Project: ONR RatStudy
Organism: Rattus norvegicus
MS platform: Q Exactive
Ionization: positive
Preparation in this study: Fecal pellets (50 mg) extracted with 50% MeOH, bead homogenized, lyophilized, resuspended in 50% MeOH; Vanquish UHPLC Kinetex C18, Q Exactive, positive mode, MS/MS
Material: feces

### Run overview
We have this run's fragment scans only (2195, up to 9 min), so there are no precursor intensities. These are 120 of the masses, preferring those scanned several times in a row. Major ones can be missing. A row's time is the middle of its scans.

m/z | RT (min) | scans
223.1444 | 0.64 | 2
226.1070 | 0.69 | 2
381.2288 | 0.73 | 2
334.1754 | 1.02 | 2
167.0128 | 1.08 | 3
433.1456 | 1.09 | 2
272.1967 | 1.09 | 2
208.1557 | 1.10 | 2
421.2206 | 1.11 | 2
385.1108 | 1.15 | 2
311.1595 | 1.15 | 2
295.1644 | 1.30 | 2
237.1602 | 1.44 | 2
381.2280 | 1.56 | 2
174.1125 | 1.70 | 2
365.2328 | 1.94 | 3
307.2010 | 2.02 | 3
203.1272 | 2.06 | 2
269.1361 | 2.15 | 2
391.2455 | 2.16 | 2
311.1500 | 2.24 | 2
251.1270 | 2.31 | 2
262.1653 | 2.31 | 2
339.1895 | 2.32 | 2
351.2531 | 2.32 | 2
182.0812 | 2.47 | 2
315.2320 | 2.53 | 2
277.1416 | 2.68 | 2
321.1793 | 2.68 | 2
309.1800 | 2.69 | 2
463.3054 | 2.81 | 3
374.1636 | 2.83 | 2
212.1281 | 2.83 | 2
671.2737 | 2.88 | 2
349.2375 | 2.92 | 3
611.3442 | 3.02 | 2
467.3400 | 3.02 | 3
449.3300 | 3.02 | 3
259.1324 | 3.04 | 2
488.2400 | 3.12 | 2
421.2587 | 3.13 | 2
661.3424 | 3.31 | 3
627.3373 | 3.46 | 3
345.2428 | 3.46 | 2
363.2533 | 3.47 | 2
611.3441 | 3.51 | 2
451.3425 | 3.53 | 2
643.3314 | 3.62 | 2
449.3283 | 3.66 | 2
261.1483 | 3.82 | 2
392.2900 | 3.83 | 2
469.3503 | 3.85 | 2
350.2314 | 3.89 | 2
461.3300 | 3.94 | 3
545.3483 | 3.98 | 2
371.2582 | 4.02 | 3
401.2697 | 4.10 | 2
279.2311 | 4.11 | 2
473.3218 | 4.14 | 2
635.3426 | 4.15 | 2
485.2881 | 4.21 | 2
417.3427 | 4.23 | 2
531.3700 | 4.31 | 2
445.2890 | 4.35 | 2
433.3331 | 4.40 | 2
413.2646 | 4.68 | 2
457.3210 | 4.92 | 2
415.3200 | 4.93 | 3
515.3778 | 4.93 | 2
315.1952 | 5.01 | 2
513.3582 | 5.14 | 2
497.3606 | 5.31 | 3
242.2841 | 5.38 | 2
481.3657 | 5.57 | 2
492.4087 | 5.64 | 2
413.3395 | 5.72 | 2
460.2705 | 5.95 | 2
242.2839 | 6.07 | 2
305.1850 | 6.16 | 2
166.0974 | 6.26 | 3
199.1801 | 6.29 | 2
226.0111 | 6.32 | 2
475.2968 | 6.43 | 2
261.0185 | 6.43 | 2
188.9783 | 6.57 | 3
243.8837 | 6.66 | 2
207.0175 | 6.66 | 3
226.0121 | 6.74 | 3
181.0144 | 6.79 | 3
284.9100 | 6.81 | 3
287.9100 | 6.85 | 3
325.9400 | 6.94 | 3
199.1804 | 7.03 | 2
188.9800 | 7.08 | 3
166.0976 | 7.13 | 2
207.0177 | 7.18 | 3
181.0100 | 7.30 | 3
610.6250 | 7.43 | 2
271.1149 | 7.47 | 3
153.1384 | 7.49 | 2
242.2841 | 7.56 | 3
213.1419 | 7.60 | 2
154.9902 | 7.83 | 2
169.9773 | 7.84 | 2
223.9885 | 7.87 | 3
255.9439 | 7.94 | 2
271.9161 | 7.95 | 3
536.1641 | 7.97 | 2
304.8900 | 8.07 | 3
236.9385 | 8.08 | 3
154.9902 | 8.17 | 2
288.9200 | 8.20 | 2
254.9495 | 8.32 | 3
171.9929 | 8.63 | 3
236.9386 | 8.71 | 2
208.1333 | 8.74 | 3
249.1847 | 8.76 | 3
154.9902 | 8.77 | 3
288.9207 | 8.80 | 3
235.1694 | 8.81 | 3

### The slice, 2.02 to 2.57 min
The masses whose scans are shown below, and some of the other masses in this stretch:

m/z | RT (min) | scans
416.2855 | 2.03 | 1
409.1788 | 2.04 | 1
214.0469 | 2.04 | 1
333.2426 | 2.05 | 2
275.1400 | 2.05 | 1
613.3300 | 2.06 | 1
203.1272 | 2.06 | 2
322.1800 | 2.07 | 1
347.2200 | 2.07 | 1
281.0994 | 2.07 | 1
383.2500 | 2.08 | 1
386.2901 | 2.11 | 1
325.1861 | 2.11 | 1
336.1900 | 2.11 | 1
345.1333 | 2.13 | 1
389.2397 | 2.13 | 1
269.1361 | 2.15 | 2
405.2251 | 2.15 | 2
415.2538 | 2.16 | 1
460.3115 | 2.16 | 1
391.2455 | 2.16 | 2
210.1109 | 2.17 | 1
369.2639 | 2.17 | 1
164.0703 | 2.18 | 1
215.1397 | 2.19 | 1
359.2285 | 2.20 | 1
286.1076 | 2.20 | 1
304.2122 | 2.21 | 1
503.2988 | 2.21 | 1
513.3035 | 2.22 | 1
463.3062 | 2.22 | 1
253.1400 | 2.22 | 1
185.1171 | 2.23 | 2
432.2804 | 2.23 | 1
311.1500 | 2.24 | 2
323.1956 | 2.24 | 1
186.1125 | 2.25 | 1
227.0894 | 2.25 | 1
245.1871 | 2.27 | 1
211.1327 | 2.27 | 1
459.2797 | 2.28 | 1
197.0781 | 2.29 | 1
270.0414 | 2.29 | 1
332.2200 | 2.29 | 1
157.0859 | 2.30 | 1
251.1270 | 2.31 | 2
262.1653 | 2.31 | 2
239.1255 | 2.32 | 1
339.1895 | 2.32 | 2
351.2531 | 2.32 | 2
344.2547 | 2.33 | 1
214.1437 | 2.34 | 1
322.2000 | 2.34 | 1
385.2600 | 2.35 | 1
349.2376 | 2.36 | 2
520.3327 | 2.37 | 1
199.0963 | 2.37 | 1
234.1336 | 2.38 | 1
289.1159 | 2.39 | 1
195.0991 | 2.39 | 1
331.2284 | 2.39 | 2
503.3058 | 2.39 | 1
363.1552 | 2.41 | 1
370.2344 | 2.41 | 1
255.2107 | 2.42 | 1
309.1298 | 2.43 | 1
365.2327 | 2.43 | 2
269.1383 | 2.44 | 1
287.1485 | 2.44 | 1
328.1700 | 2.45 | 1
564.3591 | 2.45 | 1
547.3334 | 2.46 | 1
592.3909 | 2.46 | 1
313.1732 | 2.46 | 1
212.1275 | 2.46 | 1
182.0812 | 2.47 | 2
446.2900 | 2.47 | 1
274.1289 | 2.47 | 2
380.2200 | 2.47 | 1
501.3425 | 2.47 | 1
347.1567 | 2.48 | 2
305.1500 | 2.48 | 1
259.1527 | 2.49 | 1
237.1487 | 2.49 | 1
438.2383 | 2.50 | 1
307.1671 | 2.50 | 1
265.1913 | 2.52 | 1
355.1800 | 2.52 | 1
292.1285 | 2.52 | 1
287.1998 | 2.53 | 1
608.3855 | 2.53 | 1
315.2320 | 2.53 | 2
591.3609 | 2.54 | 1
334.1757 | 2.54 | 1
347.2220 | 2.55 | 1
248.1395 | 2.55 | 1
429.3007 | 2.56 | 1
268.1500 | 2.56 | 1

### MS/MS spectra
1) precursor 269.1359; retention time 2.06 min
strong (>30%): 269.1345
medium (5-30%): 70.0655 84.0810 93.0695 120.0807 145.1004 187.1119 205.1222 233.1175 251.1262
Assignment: Neutral losses: H2O to 251.1262. By mass alone: 120.0807 C8H10N+, 93.0695 C7H9+, 84.0810 C5H10N+, 70.0655 C4H8N+. Often a marker: 120.0807 (phenylalanine immonium), 84.0810 (lysine or pipecolate immonium), 70.0655 (proline immonium); isomers are possible.

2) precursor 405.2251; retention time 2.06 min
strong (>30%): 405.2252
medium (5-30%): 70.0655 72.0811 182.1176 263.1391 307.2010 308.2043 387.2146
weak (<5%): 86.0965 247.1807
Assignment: Tentative composition C18H33N2O8+. This scan alone may not settle the call.
Peak formulas, by exact mass:
- 405.2252 C18H33N2O8+ (precursor)
- 387.2146 C18H31N2O7+ (H2O lost)
- 307.2010 C17H27N2O3+
- 247.1807 C15H23N2O+
- 182.1176 C10H16NO2+
- 86.0965 C5H12N+
- 72.0811 C4H10N+
- 70.0655 C4H8N+

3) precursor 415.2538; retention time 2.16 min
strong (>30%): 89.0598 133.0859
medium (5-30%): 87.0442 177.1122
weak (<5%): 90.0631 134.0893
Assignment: Tentative: Nonaethylene glycol (C18H38O10, [M+H]+), OCCOCCOCCOCCOCCOCCOCCOCCOCCO, or a close isomer.
Peak formulas, by exact mass:
- 177.1122 C8H17O4+
- 133.0859 C6H13O3+
- 89.0598 C4H9O2+
- 87.0442 C4H7O2+

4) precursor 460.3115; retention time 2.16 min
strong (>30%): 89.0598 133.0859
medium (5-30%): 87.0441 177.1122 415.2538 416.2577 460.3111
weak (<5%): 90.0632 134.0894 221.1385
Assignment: [M+NH4]+ of C20H42O10; best candidate, uncertain: PEG-10EO, CCOCCOCCOCCOCCOCCOCCOCCOCCOCCO. Class: Organooxygen compounds.
Chance of each structure for C20H42O10 [M+NH4]+:
- PEG-10EO, CCOCCOCCOCCOCCOCCOCCOCCOCCOCCO, p=0.55
- not listed, p=0.45
Peak formulas, by exact mass:
- 460.3111 C20H46NO10+ (precursor)
- 415.2538 C18H39O10+ (C2H7N lost)
- 221.1385 C10H21O5+
- 177.1122 C8H17O4+
- 133.0859 C6H13O3+
- 89.0598 C4H9O2+
- 87.0441 C4H7O2+

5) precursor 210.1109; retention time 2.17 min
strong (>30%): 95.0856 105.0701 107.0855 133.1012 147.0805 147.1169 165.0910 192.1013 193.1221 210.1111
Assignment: Composition C11H16NO3+; not identified further. This scan alone may not settle the call.
Peak formulas, by exact mass:
- 210.1111 C11H16NO3+ (precursor)
- 192.1013 C11H14NO2+ (H2O lost)
- 165.0910 C10H13O2+ (CH3NO lost)
- 147.0805 C10H11O+ (CH5NO2 lost)
- 133.1012 C10H13+ (CH3NO3 lost)
- 107.0855 C8H11+
- 105.0701 C8H9+
- 95.0856 C7H11+

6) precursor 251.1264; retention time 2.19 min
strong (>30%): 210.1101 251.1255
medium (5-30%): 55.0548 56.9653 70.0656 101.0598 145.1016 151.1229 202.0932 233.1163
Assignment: Neutral losses: H2O to 233.1163. By mass alone: 145.1016 C11H13+, 70.0656 C4H8N+, 55.0548 C4H7+. Often a marker: 70.0656 (proline immonium); isomers are possible.

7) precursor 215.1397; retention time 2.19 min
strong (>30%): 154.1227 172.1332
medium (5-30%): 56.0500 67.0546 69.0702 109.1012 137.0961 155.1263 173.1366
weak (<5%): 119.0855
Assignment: [M+H]+ of C10H18N2O3, probably Dethiobiotin, CC1NC(=O)NC1CCCCCC(=O)O.
Chance of each structure for C10H18N2O3 [M+H]+:
- Dethiobiotin, CC1NC(=O)NC1CCCCCC(=O)O, p=0.78
- not listed, p=0.22
Peak formulas, by exact mass:
- 172.1332 C9H18NO2+ (HNCO lost)
- 154.1227 C9H16NO+ (CH3NO2 lost)
- 137.0961 C9H13O+ (CH6N2O2 lost)
- 119.0855 C9H11+
- 109.1012 C8H13+
- 69.0702 C5H9+
- 67.0546 C5H7+
- 56.0500 C3H6N+

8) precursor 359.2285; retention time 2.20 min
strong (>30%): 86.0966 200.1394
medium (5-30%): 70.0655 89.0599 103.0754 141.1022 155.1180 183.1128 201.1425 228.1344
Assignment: Tentatively Asn-Leu-Ile, CCC(C)C(NC(=O)C(CC(C)C)NC(=O)C(N)CC(N)=O)C(=O)O or a related isomer (C16H30N4O5, [M+H]+). Class: Polypeptides.
Peak formulas, by exact mass:
- 228.1344 C10H18N3O3+
- 200.1394 C9H18N3O2+
- 183.1128 C9H15N2O2+
- 155.1180 C8H15N2O+
- 141.1022 C7H13N2O+
- 103.0754 C5H11O2+
- 89.0599 C4H9O2+
- 86.0966 C5H12N+
- 70.0655 C4H8N+

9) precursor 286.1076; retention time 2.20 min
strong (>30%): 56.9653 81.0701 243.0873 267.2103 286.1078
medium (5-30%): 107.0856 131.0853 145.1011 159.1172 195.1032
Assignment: Composition C11H21NNaO4S+; not identified further. This ion alone may not settle the call.

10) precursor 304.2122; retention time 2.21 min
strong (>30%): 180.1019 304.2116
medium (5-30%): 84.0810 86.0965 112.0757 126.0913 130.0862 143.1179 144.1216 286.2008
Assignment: C15H30NO5+; most likely C15H29NO5 as [M+H]+. No structure assigned. Much of the strong signal is not assigned to this ion.

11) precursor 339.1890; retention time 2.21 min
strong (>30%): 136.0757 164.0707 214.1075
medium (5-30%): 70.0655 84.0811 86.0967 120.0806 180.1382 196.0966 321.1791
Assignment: Neutral losses: H2O to 321.1791. Formula candidates: C17H27N2O5+ 0.64; C15H28N2NaO5+ 0.10. The first would be C17H26N2O5 as [M+H]+. Under C17H27N2O5+: fragment formulas: 321.1791 C17H25N2O4+, 214.1075 C10H16NO4+, 196.0966 C10H14NO3+, 180.1382 C11H18NO+, 164.0707 C9H10NO2+, 136.0757 C8H10NO+, 120.0806 C8H10N+, 86.0967 C5H12N+, 84.0811 C5H10N+, 70.0655 C4H8N+.

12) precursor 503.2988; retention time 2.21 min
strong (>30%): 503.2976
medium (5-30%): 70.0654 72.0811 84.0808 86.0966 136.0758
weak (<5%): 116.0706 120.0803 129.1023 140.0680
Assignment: By mass alone: 120.0803 C8H10N+, 116.0706 C5H10NO2+, 86.0966 C5H12N+, 84.0808 C5H10N+, 72.0811 C4H10N+, 70.0654 C4H8N+. Often a marker: 86.0966 (leucine or isoleucine immonium), 84.0808 (lysine or pipecolate immonium), 70.0654 (proline immonium); isomers are possible. Formula candidates: C24H43N2O9+ 0.25.

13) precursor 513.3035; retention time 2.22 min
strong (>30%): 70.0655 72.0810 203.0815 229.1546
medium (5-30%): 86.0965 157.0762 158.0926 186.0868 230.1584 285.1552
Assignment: C23H41N6O7+; most likely C23H40N6O7 as [M+H]+. No structure assigned. This scan alone may not settle the call.
Chance of each structure for C23H40N6O7 [M+H]+:
- CCC(C)C(NC(=O)C1CCCN1C(=O)C(NC(=O)C(C)NC(=O)C(N)CC(N)=O)C(C)C)C(=O)O (in silico), p=0.08
- CC(C)CC(NC(=O)C1CCCN1C(=O)C(NC(=O)C(C)NC(=O)C(N)CC(N)=O)C(C)C)C(=O)O (in silico), p=0.03
- not listed, p=0.89
Peak formulas, by exact mass:
- 285.1552 C12H21N4O4+
- 229.1546 C11H21N2O3+
- 203.0815 C11H11N2O2+
- 186.0868 C7H12N3O3+
- 158.0926 C6H12N3O2+
- 157.0762 C10H9N2+
- 86.0965 C5H12N+
- 72.0810 C4H10N+
- 70.0655 C4H8N+

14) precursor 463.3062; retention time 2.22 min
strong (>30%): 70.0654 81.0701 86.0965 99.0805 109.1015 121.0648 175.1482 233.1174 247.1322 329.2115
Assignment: By mass alone: 109.1015 C8H13+, 86.0965 C5H12N+, 81.0701 C6H9+, 70.0654 C4H8N+. Often a marker: 86.0965 (leucine or isoleucine immonium), 70.0654 (proline immonium); isomers are possible. Formula candidates: C28H39N4O2+ 0.45.

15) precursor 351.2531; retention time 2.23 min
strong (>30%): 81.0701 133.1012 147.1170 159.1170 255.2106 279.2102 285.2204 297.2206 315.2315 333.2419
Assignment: Neutral losses: H2O to 333.2419, 2 H2O to 315.2315, 3 H2O to 297.2206. By mass alone: 159.1170 C12H15+, 147.1170 C11H15+, 133.1012 C10H13+, 81.0701 C6H9+.

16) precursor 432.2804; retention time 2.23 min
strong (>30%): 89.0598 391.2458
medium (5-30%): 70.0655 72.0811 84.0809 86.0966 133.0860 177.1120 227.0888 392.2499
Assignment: Elutes with scan 3, and the two masses fit one molecule, C18H38O10, as [M+H]+ there and [M+NH4]+ here. So this ion is probably C18H42NO10+.

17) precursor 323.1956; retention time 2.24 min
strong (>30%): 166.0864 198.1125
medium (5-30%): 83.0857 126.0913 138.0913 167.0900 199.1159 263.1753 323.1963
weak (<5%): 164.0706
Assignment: Tentative composition C17H27N2O4+. This spectrum alone may not be enough to confirm it.
Peak formulas, by exact mass:
- 323.1963 C17H27N2O4+ (precursor)
- 263.1753 C15H23N2O2+ (C2H4O2 lost)
- 198.1125 C10H16NO3+
- 166.0864 C9H12NO2+
- 164.0706 C9H10NO2+
- 138.0913 C8H12NO+
- 126.0913 C7H12NO+
- 83.0857 C6H11+

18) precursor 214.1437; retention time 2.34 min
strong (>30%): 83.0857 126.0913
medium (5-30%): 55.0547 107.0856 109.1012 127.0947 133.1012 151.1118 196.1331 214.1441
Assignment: Composition C11H20NO3+; not identified further.
Peak formulas, by exact mass:
- 214.1441 C11H20NO3+ (precursor)
- 196.1331 C11H18NO2+ (H2O lost)
- 151.1118 C10H15O+ (CH5NO2 lost)
- 133.1012 C10H13+
- 126.0913 C7H12NO+ (C4H8O2 lost)
- 109.1012 C8H13+
- 107.0856 C8H11+
- 83.0857 C6H11+
- 55.0547 C4H7+

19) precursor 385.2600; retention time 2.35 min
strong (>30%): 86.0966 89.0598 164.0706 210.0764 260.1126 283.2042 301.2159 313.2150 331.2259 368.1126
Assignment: By mass alone: 89.0598 C4H9O2+, 86.0966 C5H12N+. Often a marker: 89.0598 (polyethylene glycol unit), 86.0966 (leucine or isoleucine immonium); isomers are possible.

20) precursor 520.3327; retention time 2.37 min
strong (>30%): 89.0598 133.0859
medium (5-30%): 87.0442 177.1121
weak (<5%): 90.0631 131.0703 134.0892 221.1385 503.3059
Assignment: Level 2: undecaethylene glycol | C22H46O12 | [M+NH4]+ | OCCOCCOCCOCCOCCOCCOCCOCCOCCOCCOCCO. Class: Organooxygen compounds.
Peak formulas, by exact mass:
- 503.3059 C22H47O12+ (NH3 lost)
- 221.1385 C10H21O5+
- 177.1121 C8H17O4+
- 133.0859 C6H13O3+
- 131.0703 C6H11O3+
- 89.0598 C4H9O2+
- 87.0442 C4H7O2+

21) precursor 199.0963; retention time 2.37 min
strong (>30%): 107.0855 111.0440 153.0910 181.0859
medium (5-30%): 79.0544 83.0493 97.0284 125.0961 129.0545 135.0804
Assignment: Composition C10H15O4+; not identified further.
Peak formulas, by exact mass:
- 181.0859 C10H13O3+ (H2O lost)
- 153.0910 C9H13O2+ (CH2O2 lost)
- 135.0804 C9H11O+ (CH2O2 + H2O lost)
- 129.0545 C6H9O3+ (C4H6O lost)
- 125.0961 C8H13O+ (C2H2O3 lost)
- 111.0440 C6H7O2+ (C4H8O2 lost)
- 107.0855 C8H11+ (C2H4O4 lost)
- 97.0284 C5H5O2+
- 83.0493 C5H7O+
- 79.0544 C6H7+

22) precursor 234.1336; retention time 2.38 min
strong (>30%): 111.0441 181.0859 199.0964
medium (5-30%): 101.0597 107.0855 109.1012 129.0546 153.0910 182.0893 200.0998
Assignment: C10H20NO5+; most likely C10H16O5 as [M+NH4]+. No structure assigned.
Peak formulas, by exact mass:
- 199.0964 C10H15O4+ (H2O + NH3 lost)
- 181.0859 C10H13O3+ (2 H2O + NH3 lost)
- 153.0910 C9H13O2+
- 129.0546 C6H9O3+
- 111.0441 C6H7O2+
- 109.1012 C8H13+
- 107.0855 C8H11+
- 101.0597 C5H9O2+

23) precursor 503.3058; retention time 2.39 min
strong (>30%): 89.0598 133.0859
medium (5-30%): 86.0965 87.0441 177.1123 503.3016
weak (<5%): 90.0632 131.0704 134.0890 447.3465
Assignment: Elutes with scan 20, and together they fit one molecule, C22H46O12, as [M+NH4]+ there and [M+H]+ here. [M+H]+ of undecaethylene glycol (C22H46O12); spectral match. OCCOCCOCCOCCOCCOCCOCCOCCOCCOCCOCCO. Class: Organic oxygen compounds / Organooxygen compounds.
Peak formulas, by exact mass:
- 503.3016 C22H47O12+ (precursor)
- 177.1123 C8H17O4+
- 133.0859 C6H13O3+
- 131.0704 C6H11O3+
- 89.0598 C4H9O2+
- 87.0441 C4H7O2+

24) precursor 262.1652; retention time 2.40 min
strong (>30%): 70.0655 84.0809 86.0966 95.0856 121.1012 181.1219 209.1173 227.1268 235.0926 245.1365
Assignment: Composition C12H24NO5+; not identified further.
Peak formulas, by exact mass:
- 227.1268 C12H19O4+ (H2O + NH3 lost)
- 209.1173 C12H17O3+ (2 H2O + NH3 lost)
- 181.1219 C11H17O2+
- 95.0856 C7H11+

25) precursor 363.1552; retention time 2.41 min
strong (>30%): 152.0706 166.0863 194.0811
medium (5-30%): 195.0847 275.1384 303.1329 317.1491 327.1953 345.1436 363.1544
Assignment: C18H23N2O6+; most likely C18H22N2O6 as [M+H]+. No structure assigned.
Peak formulas, by exact mass:
- 363.1544 C18H23N2O6+ (precursor)
- 345.1436 C18H21N2O5+ (H2O lost)
- 317.1491 C17H21N2O4+ (CH2O2 lost)
- 303.1329 C16H19N2O4+ (C2H4O2 lost)
- 275.1384 C15H19N2O3+ (C3H4O3 lost)
- 194.0811 C10H12NO3+
- 166.0863 C9H12NO2+
- 152.0706 C8H10NO2+

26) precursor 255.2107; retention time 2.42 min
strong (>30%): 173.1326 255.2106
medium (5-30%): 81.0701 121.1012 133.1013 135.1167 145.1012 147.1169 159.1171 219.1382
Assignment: Composition C19H27+; not identified further. Class: Steroids and steroid derivatives.
Peak formulas, by exact mass:
- 255.2106 C19H27+ (precursor)
- 173.1326 C13H17+ (C6H10 lost)
- 159.1171 C12H15+ (C7H12 lost)
- 147.1169 C11H15+
- 145.1012 C11H13+
- 135.1167 C10H15+
- 133.1013 C10H13+
- 81.0701 C6H9+

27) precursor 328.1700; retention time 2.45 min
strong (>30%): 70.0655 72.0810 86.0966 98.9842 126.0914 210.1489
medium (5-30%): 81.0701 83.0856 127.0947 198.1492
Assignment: By mass alone: 86.0966 C5H12N+, 83.0856 C6H11+, 81.0701 C6H9+, 72.0810 C4H10N+, 70.0655 C4H8N+. Often a marker: 86.0966 (leucine or isoleucine immonium), 70.0655 (proline immonium); isomers are possible.

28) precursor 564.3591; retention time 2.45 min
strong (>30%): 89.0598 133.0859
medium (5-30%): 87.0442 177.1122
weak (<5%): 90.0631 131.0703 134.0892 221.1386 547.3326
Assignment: [M+NH4]+, C24H50O13, O(CCOCCOCCOCCOCCOCCO)CCOCCOCCOCCOCCOCCO, dodecaethylene glycol [level 2].
Peak formulas, by exact mass:
- 547.3326 C24H51O13+ (NH3 lost)
- 221.1386 C10H21O5+
- 177.1122 C8H17O4+
- 133.0859 C6H13O3+
- 131.0703 C6H11O3+
- 89.0598 C4H9O2+
- 87.0442 C4H7O2+

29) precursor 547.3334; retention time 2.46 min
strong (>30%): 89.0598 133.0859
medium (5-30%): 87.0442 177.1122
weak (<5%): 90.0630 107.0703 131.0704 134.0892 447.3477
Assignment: Elutes with scan 28, and the two masses fit one molecule, C24H50O13, as [M+NH4]+ there and [M+H]+ here. [M+H]+ of C24H50O13, probably dodecaethylene glycol, OCCOCCOCCOCCOCCOCCOCCOCCOCCOCCOCCOCCO. Class: Organooxygen compounds.
Chance of each structure for C24H50O13 [M+H]+:
- dodecaethylene glycol, OCCOCCOCCOCCOCCOCCOCCOCCOCCOCCOCCOCCO, p=0.84
- not listed, p=0.16
Peak formulas, by exact mass:
- 177.1122 C8H17O4+
- 133.0859 C6H13O3+
- 89.0598 C4H9O2+
- 87.0442 C4H7O2+

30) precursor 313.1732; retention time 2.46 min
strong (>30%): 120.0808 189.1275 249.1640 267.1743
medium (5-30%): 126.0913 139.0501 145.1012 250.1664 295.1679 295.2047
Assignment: By mass alone: 145.1012 C11H13+, 120.0808 C8H10N+. Often a marker: 120.0808 (phenylalanine immonium); isomers are possible.

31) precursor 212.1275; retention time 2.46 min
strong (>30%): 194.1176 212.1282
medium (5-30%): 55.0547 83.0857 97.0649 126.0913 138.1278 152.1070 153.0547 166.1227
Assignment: C11H18NO3+; most likely C11H17NO3 as [M+H]+. No structure assigned.
Peak formulas, by exact mass:
- 212.1282 C11H18NO3+ (precursor)
- 194.1176 C11H16NO2+ (H2O lost)
- 166.1227 C10H16NO+ (CH2O2 lost)
- 153.0547 C8H9O3+ (C3H9N lost)
- 152.1070 C9H14NO+ (C2H4O2 lost)
- 138.1278 C9H16N+ (C2H2O3 lost)
- 126.0913 C7H12NO+ (C4H6O2 lost)
- 97.0649 C6H9O+
- 83.0857 C6H11+
- 55.0547 C4H7+

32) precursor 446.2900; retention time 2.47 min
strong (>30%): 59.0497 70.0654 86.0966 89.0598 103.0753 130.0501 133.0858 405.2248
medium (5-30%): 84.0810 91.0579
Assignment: By mass alone: 130.0501 C5H8NO3+, 89.0598 C4H9O2+, 86.0966 C5H12N+, 84.0810 C5H10N+, 70.0654 C4H8N+, 59.0497 C3H7O+. Often a marker: 89.0598 (polyethylene glycol unit), 86.0966 (leucine or isoleucine immonium), 84.0810 (lysine or pipecolate immonium); isomers are possible.

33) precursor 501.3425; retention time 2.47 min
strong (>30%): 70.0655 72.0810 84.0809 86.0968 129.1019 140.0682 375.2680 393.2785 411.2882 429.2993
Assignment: By mass alone: 86.0968 C5H12N+, 84.0809 C5H10N+, 72.0810 C4H10N+, 70.0655 C4H8N+. Often a marker: 86.0968 (leucine or isoleucine immonium), 84.0809 (lysine or pipecolate immonium), 70.0655 (proline immonium); isomers are possible.

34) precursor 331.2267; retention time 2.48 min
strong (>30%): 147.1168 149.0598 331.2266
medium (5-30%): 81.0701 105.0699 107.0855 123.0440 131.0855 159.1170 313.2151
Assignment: Composition C21H31O3+; not identified further.
Peak formulas, by exact mass:
- 331.2266 C21H31O3+ (precursor)
- 313.2151 C21H29O2+ (H2O lost)
- 159.1170 C12H15+
- 149.0598 C9H9O2+
- 147.1168 C11H15+
- 131.0855 C10H11+
- 123.0440 C7H7O2+
- 107.0855 C8H11+
- 105.0699 C8H9+
- 81.0701 C6H9+

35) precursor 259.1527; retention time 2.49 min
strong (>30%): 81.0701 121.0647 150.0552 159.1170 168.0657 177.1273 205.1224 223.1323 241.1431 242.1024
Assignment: Neutral losses: H2O to 241.1431, 2 H2O to 223.1323, 3 H2O to 205.1224. By mass alone: 159.1170 C12H15+, 81.0701 C6H9+.

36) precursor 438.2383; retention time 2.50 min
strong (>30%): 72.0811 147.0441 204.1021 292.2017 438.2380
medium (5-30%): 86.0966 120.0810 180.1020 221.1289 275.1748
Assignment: Level 3: C25H31N3O4 | [M+H]+ | Dicoumaroyl Spermidine or isomer | O=C(C=Cc1ccc(O)cc1)NCCCCNCCCNC(=O)C=Cc1ccc(O)cc1. Class: Benzene and substituted derivatives.
Peak formulas, by exact mass:
- 438.2380 C25H32N3O4+ (precursor)
- 292.2017 C16H26N3O2+
- 275.1748 C16H23N2O2+
- 221.1289 C12H17N2O2+
- 204.1021 C12H14NO2+
- 147.0441 C9H7O2+
- 72.0811 C4H10N+

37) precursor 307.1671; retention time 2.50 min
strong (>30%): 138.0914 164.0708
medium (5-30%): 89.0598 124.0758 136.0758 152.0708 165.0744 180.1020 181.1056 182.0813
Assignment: Composition C16H23N2O4+; not identified further.
Peak formulas, by exact mass:
- 182.0813 C9H12NO3+
- 180.1020 C10H14NO2+
- 164.0708 C9H10NO2+
- 152.0708 C8H10NO2+
- 138.0914 C8H12NO+
- 136.0758 C8H10NO+
- 124.0758 C7H10NO+

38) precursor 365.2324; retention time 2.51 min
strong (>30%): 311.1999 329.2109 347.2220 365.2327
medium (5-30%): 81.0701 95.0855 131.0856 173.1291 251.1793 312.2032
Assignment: Composition C21H33O5+; not identified further.
Peak formulas, by exact mass:
- 365.2327 C21H33O5+ (precursor)
- 347.2220 C21H31O4+ (H2O lost)
- 329.2109 C21H29O3+ (2 H2O lost)
- 311.1999 C21H27O2+ (3 H2O lost)
- 251.1793 C19H23+
- 131.0856 C10H11+
- 95.0855 C7H11+
- 81.0701 C6H9+

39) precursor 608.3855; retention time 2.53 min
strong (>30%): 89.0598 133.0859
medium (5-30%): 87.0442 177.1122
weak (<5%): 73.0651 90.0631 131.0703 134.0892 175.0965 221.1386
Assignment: Level 3: C26H54O14 | [M+NH4]+ | HO-PEG13-OH or isomer | OCCOCCOCCOCCOCCOCCOCCOCCOCCOCCOCCOCCOCCO.
Peak formulas, by exact mass:
- 221.1386 C10H21O5+
- 177.1122 C8H17O4+
- 133.0859 C6H13O3+
- 89.0598 C4H9O2+
- 87.0442 C4H7O2+
- 73.0651 C4H9O+

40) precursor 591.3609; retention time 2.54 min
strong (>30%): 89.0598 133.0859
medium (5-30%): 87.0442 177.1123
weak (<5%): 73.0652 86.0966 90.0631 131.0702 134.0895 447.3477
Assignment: Elutes with scan 39, and together they fit one molecule, C26H54O14, as [M+NH4]+ there and [M+H]+ here. [M+H]+, C26H54O14, OCCOCCOCCOCCOCCOCCOCCOCCOCCOCCOCCOCCOCCO, HO-PEG13-OH [level 2].
Peak formulas, by exact mass:
- 177.1123 C8H17O4+
- 133.0859 C6H13O3+
- 131.0702 C6H11O3+
- 89.0598 C4H9O2+
- 87.0442 C4H7O2+

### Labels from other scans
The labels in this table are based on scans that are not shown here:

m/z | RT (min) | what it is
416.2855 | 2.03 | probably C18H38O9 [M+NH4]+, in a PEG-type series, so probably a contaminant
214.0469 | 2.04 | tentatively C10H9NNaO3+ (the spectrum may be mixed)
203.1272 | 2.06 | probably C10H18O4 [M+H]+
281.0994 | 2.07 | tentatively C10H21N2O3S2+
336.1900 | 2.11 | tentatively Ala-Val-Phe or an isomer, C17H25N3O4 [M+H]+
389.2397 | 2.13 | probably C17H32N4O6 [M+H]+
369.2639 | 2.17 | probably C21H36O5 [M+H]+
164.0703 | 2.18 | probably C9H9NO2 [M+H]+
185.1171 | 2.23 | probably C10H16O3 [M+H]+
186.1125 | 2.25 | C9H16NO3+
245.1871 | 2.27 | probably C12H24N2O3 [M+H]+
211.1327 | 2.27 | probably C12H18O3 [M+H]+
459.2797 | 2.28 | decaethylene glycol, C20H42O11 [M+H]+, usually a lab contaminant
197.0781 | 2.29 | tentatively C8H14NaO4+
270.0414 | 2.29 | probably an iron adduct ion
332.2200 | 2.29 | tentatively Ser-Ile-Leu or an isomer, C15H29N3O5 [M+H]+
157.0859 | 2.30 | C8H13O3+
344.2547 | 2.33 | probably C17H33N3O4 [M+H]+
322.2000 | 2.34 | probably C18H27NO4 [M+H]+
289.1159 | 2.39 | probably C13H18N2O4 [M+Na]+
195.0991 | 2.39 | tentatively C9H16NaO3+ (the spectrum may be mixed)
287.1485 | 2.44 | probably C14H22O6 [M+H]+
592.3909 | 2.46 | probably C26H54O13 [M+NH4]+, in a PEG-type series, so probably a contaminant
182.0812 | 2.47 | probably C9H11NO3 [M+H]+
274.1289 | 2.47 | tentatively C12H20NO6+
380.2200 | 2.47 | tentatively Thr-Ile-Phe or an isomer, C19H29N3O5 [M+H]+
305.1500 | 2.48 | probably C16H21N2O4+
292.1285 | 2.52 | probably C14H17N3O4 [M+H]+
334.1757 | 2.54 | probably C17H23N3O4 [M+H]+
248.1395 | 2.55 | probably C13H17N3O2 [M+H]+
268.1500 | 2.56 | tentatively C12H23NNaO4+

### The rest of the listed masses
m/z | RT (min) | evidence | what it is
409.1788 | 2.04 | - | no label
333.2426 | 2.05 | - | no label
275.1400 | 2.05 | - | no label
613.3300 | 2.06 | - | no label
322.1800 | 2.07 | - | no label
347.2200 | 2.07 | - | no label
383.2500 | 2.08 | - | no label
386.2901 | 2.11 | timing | probably [M+NH4]+ of the molecule that gives 369.2639 (C21H36O5)
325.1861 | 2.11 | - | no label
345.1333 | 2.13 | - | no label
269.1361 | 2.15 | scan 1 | no label
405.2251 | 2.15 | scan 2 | tentatively C18H33N2O8+
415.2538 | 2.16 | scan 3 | tentatively Nonaethylene glycol or an isomer, C18H38O10 [M+H]+, usually a lab contaminant
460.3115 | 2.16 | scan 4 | tentatively PEG-10EO, C20H42O10 [M+NH4]+, usually a lab contaminant
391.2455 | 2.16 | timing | probably [M+Na]+ of the molecule that gives 369.2639 (C21H36O5)
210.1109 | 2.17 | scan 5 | probably C11H16NO3+
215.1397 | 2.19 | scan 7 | likely Dethiobiotin, C10H18N2O3 [M+H]+
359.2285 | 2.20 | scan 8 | tentatively Asn-Leu-Ile or an isomer, C16H30N4O5 [M+H]+
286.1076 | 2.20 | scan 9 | probably C11H21NNaO4S+
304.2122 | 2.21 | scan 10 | probably C15H29NO5 [M+H]+ (the spectrum may be mixed)
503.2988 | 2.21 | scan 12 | no label
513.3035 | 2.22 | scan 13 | probably C23H40N6O7 [M+H]+
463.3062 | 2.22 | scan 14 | no label
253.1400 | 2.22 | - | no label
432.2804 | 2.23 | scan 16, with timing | probably [M+NH4]+ of the molecule that gives 415.2538 (tentatively Nonaethylene glycol or an isomer), usually a lab contaminant
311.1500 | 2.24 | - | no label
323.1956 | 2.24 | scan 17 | tentatively C17H27N2O4+
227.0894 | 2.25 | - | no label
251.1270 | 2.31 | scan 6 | no label
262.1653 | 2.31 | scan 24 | C12H24NO5+
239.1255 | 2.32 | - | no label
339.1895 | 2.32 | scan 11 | no label
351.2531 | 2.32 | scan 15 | no label
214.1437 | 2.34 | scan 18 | C11H20NO3+
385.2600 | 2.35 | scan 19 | no label
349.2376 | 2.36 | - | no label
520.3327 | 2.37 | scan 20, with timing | probably [M+NH4]+ of the molecule that gives 503.3058 (putatively undecaethylene glycol), usually a lab contaminant
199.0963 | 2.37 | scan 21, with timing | probably [M+H-H2O]+ of the molecule that gives 234.1336 (C10H16O5)
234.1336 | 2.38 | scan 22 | probably C10H16O5 [M+NH4]+
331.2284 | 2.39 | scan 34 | C21H31O3+
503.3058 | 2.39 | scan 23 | putatively undecaethylene glycol, C22H46O12 [M+H]+, usually a lab contaminant
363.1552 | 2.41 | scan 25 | probably C18H22N2O6 [M+H]+
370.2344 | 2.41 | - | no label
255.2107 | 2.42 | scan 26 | C19H27+
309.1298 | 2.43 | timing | probably [M+Na]+ of the molecule that gives 287.1485 (C14H22O6)
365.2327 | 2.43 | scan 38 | C21H33O5+
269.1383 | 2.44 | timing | probably [M+H-H2O]+ of the molecule that gives 287.1485 (C14H22O6)
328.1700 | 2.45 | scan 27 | no label
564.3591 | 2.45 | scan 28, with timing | probably [M+NH4]+ of the molecule that gives 547.3334 (likely dodecaethylene glycol), usually a lab contaminant
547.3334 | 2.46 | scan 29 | likely dodecaethylene glycol, C24H50O13 [M+H]+, usually a lab contaminant
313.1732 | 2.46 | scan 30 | no label
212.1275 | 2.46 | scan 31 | probably C11H17NO3 [M+H]+
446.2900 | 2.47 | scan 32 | no label
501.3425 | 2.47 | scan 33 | no label
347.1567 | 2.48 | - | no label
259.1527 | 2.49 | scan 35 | no label
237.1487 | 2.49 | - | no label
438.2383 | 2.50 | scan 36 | tentatively Dicoumaroyl Spermidine or an isomer, C25H31N3O4 [M+H]+
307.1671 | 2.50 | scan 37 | C16H23N2O4+
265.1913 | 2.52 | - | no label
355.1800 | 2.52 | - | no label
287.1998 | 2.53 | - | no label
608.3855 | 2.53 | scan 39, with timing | probably [M+NH4]+ of the molecule that gives 591.3609 (putatively HO-PEG13-OH), usually a lab contaminant
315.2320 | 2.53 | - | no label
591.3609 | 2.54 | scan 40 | putatively HO-PEG13-OH, C26H54O14 [M+H]+, usually a lab contaminant
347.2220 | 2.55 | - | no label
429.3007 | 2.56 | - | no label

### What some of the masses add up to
- At 2.16 min, 2 masses probably come from one molecule, tentatively Nonaethylene glycol or an isomer (C18H38O10), usually a lab contaminant: 415.2538 [M+H]+ and 432.2804 [M+NH4]+.
- At 2.17 min, 3 masses probably come from one molecule, C21H36O5: 369.2639 [M+H]+, 391.2455 [M+Na]+ and 386.2901 [M+NH4]+.
- At 2.38 min, 2 masses probably come from one molecule, C10H16O5: 234.1336 [M+NH4]+ and 199.0963 [M+H-H2O]+.
- At 2.39 min, 2 masses probably come from one molecule, putatively undecaethylene glycol (C22H46O12), usually a lab contaminant: 503.3058 [M+H]+ and 520.3327 [M+NH4]+.
- At 2.44 min, 3 masses probably come from one molecule, C14H22O6: 287.1485 [M+H]+, 309.1298 [M+Na]+ and 269.1383 [M+H-H2O]+.
- At 2.46 min, 2 masses probably come from one molecule, likely dodecaethylene glycol (C24H50O13), usually a lab contaminant: 547.3334 [M+H]+ and 564.3591 [M+NH4]+.
- At 2.54 min, 2 masses probably come from one molecule, putatively HO-PEG13-OH (C26H54O14), usually a lab contaminant: 591.3609 [M+H]+ and 608.3855 [M+NH4]+.